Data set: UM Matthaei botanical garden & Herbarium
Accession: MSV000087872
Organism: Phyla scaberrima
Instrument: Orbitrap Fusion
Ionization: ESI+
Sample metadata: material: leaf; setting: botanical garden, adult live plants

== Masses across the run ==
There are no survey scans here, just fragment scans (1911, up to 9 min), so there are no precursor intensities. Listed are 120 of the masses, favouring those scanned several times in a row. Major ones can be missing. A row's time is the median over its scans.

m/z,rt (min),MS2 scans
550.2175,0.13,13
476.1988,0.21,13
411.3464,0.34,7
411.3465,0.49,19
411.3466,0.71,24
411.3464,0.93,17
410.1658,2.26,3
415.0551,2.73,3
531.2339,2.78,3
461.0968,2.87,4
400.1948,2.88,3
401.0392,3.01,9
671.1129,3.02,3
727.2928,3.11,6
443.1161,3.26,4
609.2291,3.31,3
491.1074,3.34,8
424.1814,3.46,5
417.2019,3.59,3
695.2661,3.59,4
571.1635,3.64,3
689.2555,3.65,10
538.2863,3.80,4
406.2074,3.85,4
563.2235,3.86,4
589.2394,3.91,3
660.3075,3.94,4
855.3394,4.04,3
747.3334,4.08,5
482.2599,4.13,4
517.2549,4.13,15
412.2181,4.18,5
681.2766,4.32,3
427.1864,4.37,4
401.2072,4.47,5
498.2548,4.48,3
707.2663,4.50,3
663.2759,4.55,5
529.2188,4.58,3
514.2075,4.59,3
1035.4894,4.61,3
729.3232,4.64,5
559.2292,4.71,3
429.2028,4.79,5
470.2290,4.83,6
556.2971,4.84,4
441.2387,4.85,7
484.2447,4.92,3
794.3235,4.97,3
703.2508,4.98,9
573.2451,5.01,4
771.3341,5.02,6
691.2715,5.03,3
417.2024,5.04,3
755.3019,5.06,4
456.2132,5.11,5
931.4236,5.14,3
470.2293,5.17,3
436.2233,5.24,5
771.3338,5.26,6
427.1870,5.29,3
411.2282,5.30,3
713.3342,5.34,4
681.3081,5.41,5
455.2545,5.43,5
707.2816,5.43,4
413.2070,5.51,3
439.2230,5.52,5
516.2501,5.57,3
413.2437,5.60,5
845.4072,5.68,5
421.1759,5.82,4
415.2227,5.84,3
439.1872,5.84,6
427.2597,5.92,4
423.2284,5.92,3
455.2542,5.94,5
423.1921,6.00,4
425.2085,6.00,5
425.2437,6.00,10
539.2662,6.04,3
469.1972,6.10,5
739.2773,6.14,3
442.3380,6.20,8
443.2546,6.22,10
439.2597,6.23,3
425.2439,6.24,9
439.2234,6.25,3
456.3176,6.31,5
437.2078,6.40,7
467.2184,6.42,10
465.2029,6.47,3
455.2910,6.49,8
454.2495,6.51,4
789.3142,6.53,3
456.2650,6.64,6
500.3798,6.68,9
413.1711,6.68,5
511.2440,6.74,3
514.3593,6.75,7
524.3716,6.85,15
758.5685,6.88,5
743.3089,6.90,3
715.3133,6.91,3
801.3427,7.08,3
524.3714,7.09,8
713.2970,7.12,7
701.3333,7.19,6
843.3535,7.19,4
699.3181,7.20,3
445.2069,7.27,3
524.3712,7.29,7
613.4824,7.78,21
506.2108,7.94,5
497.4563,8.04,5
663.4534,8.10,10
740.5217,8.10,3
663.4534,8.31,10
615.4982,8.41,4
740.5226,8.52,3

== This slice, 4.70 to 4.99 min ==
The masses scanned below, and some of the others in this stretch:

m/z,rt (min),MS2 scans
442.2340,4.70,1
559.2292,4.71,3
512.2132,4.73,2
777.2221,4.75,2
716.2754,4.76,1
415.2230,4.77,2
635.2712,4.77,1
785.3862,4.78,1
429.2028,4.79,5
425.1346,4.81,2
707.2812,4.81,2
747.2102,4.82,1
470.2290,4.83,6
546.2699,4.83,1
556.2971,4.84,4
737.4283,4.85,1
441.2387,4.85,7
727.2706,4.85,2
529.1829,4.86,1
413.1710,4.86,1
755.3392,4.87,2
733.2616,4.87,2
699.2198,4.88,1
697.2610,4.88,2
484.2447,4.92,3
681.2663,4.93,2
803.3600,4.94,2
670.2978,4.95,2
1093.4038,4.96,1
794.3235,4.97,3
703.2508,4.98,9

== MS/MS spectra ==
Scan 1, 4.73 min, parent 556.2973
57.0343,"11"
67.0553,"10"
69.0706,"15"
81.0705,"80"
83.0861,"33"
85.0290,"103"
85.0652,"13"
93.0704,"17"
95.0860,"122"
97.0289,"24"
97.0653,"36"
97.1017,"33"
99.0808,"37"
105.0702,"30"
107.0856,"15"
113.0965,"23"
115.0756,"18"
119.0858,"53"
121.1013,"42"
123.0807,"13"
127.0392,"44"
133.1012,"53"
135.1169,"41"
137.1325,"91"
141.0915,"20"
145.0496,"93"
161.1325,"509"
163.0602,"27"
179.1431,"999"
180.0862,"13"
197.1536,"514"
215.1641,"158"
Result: Ion C24H46NO13+, likely [M+NH4]+ of C24H42O13; structure open. (p = 0.97) Class: Fatty Acyls.

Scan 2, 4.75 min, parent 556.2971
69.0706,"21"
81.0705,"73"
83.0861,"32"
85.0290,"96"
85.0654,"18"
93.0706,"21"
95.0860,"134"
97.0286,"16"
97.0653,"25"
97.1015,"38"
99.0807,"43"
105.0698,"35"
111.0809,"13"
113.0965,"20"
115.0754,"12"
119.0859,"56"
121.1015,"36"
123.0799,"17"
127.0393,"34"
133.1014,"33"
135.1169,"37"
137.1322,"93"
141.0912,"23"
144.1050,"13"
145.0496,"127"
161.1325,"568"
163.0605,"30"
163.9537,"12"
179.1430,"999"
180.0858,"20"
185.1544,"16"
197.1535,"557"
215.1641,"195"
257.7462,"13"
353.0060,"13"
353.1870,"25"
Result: Fragment formulas: 215.1641 C12H23O3+, 197.1535 C12H21O2+, 179.1430 C12H19O+, 161.1325 C12H17+. Ion C24H46NO13+, likely [M+NH4]+ of C24H42O13; structure open. (p = 0.97) Class: Fatty Acyls.

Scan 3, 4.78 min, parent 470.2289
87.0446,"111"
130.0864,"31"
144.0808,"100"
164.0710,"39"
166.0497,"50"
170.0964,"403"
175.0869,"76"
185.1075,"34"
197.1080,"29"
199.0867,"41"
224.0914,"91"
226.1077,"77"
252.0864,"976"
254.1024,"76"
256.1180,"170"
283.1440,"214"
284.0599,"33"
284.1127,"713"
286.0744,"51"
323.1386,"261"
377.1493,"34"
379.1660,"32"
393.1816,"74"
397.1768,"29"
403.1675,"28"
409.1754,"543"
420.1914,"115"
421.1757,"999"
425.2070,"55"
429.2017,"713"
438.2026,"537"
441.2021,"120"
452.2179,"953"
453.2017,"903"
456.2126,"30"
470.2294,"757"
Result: Composition C25H32N3O6+; not identified further. (p = 0.99)

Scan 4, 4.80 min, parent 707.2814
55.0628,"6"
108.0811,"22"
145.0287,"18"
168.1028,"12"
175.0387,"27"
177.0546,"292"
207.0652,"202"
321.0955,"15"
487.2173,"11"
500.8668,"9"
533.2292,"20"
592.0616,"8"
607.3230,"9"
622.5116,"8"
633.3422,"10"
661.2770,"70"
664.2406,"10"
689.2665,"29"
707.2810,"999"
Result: Losses from the precursor: CH2O2 to 661.2770. Fragments with one fitting formula: 108.0811 C7H10N+. Tentative formulas, best first: C37H43N2O12+, score 0.64. The first would be C37H42N2O12 as [M+H]+.

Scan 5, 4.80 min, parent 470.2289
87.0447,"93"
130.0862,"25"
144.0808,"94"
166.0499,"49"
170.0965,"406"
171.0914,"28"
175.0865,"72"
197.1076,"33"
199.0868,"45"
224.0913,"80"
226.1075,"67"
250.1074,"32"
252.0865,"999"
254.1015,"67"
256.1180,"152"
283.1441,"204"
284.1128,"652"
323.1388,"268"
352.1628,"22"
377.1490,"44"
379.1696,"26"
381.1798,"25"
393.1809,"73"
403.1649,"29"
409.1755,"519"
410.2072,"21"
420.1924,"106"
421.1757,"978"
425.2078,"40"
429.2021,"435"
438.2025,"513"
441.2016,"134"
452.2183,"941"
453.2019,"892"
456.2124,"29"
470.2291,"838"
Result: Fragment formulas: 453.2019 C25H29N2O6+, 452.2183 C25H30N3O5+, 421.1757 C24H25N2O5+, 252.0865 C12H14NO5+. Composition C25H32N3O6+; not identified further. (p = 0.99)

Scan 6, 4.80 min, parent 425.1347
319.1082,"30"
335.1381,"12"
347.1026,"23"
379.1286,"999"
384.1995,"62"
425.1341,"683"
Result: Ion C22H21N2O7+, likely [M+H]+ of C22H20N2O7; structure open. (p = 0.70).
Chance of each structure for C22H20N2O7 [M+H]+: Adifoline, COC(=O)C1=COC(O)C2C1Cc1nc(C(=O)O)cc3c4cc(O)ccc4n(c13)C2C (0.12) | something else (0.88)

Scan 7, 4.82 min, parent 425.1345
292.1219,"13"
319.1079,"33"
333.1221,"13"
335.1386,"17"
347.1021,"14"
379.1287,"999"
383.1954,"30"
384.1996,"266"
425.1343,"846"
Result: Losses from the precursor: CH2O2 to 379.1287. Ion C22H21N2O7+, likely [M+H]+ of C22H20N2O7; structure open. (p = 0.70).
Chance of each structure for C22H20N2O7 [M+H]+: Adifoline, COC(=O)C1=COC(O)C2C1Cc1nc(C(=O)O)cc3c4cc(O)ccc4n(c13)C2C (0.12) | something else (0.88)

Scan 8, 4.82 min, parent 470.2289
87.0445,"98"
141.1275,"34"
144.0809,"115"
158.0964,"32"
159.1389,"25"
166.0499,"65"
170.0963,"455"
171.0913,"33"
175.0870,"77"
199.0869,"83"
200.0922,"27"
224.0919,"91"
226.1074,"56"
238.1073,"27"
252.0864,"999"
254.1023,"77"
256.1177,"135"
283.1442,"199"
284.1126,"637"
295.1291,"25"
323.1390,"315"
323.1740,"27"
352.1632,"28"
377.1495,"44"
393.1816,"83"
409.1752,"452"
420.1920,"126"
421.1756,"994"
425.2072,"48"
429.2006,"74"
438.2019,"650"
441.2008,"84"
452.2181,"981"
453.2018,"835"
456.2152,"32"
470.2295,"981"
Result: Fragment formulas: 421.1756 C24H25N2O5+, 252.0864 C12H14NO5+. Ion C25H32N3O6+, likely [M+H]+ of C25H31N3O6; structure open. (p = 0.95)

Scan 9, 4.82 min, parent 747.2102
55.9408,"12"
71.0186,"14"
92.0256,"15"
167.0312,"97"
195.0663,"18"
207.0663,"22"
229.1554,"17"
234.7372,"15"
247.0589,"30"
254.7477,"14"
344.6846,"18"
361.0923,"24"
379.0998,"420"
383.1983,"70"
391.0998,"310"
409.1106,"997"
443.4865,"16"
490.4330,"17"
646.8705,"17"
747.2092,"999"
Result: Tentatively Arillanin A, COc1cc(C=CC(=O)OC2C(O)C(CO)OC2(CO)OC2OC(COC(=O)C=Cc3cc(OC)c(O)c(OC)c3)C(O)C(O)C2O)ccc1O or a related isomer (C33H40O18, [M+Na]+). (p = 0.52). Class: Cinnamic acids and derivatives.
Chance of each structure for C33H40O18 [M+Na]+: Arillanin A, COc1cc(C=CC(=O)OC2C(O)C(CO)OC2(CO)OC2OC(COC(=O)C=Cc3cc(OC)c(O)c(OC)c3)C(O)C(O)C2O)ccc1O (0.27) | COc1cc(C=CC(=O)OCC2OC(OC3(CO)OC(CO)C(O)C3OC(=O)C=Cc3cc(OC)c(O)c(OC)c3)C(O)C(O)C2O)ccc1O (0.13) | COc1cc(C=CC(=O)OCC2OC(CO)(OC3OC(CO)C(O)C(OC(=O)C=Cc4cc(OC)c(O)c(OC)c4)C3O)C(O)C2O)ccc1O (0.06) | COc1cc(C=CC(=O)OC2C(O)C(CO)OC(OC3(CO)OC(COC(=O)C=Cc4cc(OC)c(O)c(OC)c4)C(O)C3O)C2O)ccc1O (0.05) | something else (0.49)

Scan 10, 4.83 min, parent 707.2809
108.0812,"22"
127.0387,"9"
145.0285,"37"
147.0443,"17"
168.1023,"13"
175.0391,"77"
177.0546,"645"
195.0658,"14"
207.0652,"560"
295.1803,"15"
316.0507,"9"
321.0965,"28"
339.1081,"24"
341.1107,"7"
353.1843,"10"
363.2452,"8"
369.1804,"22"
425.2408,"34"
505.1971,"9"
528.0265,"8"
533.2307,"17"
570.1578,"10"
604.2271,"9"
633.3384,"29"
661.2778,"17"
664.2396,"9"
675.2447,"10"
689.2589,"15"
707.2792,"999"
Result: Tentative formulas, best first: C37H43N2O12+, score 0.52. The first would be C37H42N2O12 as [M+H]+. Assuming C37H43N2O12+: assigned product ions: 207.0652 C11H11O4+, 177.0546 C10H9O3+.

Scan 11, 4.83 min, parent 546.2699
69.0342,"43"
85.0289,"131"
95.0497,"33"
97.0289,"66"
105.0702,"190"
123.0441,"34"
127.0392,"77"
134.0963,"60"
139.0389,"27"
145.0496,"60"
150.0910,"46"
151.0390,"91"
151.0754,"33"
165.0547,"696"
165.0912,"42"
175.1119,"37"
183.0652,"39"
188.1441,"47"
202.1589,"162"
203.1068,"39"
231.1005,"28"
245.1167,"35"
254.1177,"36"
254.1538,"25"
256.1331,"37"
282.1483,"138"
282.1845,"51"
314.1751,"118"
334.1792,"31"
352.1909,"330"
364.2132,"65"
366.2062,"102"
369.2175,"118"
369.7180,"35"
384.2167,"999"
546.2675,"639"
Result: Losses from the precursor: C6H10O5 to 384.2167, C6H12O6 to 366.2062. Ion C29H40NO9+, likely [M+H]+ of C29H39NO9; structure open. (p = 0.82)

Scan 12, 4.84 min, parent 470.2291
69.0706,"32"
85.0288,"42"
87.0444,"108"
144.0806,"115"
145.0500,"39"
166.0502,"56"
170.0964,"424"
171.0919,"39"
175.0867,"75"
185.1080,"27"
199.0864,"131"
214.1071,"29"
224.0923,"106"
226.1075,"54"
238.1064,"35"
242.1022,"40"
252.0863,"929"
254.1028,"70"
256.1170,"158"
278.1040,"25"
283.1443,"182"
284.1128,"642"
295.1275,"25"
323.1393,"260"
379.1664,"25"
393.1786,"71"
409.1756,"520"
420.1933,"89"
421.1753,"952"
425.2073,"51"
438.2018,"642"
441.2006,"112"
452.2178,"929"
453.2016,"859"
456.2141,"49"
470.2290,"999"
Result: Ion C25H32N3O6+, likely [M+H]+ of C25H31N3O6; structure open. (p = 0.95)

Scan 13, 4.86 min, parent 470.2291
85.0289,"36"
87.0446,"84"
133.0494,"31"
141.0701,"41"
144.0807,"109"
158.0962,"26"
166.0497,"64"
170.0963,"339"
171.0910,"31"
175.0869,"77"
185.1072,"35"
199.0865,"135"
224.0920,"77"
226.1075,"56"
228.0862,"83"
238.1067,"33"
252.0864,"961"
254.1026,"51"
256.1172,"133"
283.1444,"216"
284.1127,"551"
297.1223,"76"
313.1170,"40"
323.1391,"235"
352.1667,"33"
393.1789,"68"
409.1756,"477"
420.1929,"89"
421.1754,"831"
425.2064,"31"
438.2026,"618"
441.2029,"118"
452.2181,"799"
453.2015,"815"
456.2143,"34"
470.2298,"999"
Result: Ion C25H32N3O6+, likely [M+H]+ of C25H31N3O6; structure open. (p = 0.95)

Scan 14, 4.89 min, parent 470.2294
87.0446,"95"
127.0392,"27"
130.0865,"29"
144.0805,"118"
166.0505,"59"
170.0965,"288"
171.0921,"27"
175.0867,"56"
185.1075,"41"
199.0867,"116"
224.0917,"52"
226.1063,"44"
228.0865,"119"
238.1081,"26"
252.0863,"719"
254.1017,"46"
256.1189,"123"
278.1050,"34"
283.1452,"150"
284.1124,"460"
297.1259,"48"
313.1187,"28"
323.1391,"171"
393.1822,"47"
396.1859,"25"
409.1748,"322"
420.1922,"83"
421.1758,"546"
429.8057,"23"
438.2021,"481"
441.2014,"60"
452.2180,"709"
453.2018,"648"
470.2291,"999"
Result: Peaks explained: 452.2180 C25H30N3O5+, 252.0863 C12H14NO5+. Ion C25H32N3O6+, likely [M+H]+ of C25H31N3O6; structure open. (p = 0.95)

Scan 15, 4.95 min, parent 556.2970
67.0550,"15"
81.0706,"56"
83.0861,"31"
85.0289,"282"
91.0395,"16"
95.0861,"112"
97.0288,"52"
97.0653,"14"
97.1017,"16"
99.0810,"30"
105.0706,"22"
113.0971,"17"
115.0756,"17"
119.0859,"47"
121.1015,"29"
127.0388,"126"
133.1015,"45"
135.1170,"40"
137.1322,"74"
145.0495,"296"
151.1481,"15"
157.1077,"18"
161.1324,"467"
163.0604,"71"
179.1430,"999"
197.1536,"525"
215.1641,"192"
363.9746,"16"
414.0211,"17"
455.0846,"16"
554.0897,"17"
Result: Ion C24H46NO13+, likely [M+NH4]+ of C24H42O13; structure open. (p = 0.97) Class: Fatty Acyls.

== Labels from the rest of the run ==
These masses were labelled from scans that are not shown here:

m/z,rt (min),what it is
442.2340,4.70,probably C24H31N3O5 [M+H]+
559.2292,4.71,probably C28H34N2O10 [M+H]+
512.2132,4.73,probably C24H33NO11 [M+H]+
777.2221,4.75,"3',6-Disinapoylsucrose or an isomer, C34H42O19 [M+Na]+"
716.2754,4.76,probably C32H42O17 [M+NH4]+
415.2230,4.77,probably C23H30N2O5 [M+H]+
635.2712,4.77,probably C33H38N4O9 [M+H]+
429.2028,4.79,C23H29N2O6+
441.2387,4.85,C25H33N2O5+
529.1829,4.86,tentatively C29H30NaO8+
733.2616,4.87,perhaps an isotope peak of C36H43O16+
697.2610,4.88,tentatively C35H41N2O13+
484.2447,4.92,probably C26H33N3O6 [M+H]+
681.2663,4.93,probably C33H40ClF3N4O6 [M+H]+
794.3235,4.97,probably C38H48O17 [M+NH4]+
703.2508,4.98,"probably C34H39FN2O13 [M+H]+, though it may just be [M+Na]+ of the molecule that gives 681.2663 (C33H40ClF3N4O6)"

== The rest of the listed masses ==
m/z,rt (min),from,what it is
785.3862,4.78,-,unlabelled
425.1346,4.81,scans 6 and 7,probably C22H20N2O7 [M+H]+
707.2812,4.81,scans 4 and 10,unlabelled
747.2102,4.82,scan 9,"tentatively Arillanin A or an isomer, C33H40O18 [M+Na]+"
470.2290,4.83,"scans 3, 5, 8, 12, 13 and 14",probably C25H31N3O6 [M+H]+
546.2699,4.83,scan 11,probably C29H39NO9 [M+H]+
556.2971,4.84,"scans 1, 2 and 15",probably C24H42O13 [M+NH4]+
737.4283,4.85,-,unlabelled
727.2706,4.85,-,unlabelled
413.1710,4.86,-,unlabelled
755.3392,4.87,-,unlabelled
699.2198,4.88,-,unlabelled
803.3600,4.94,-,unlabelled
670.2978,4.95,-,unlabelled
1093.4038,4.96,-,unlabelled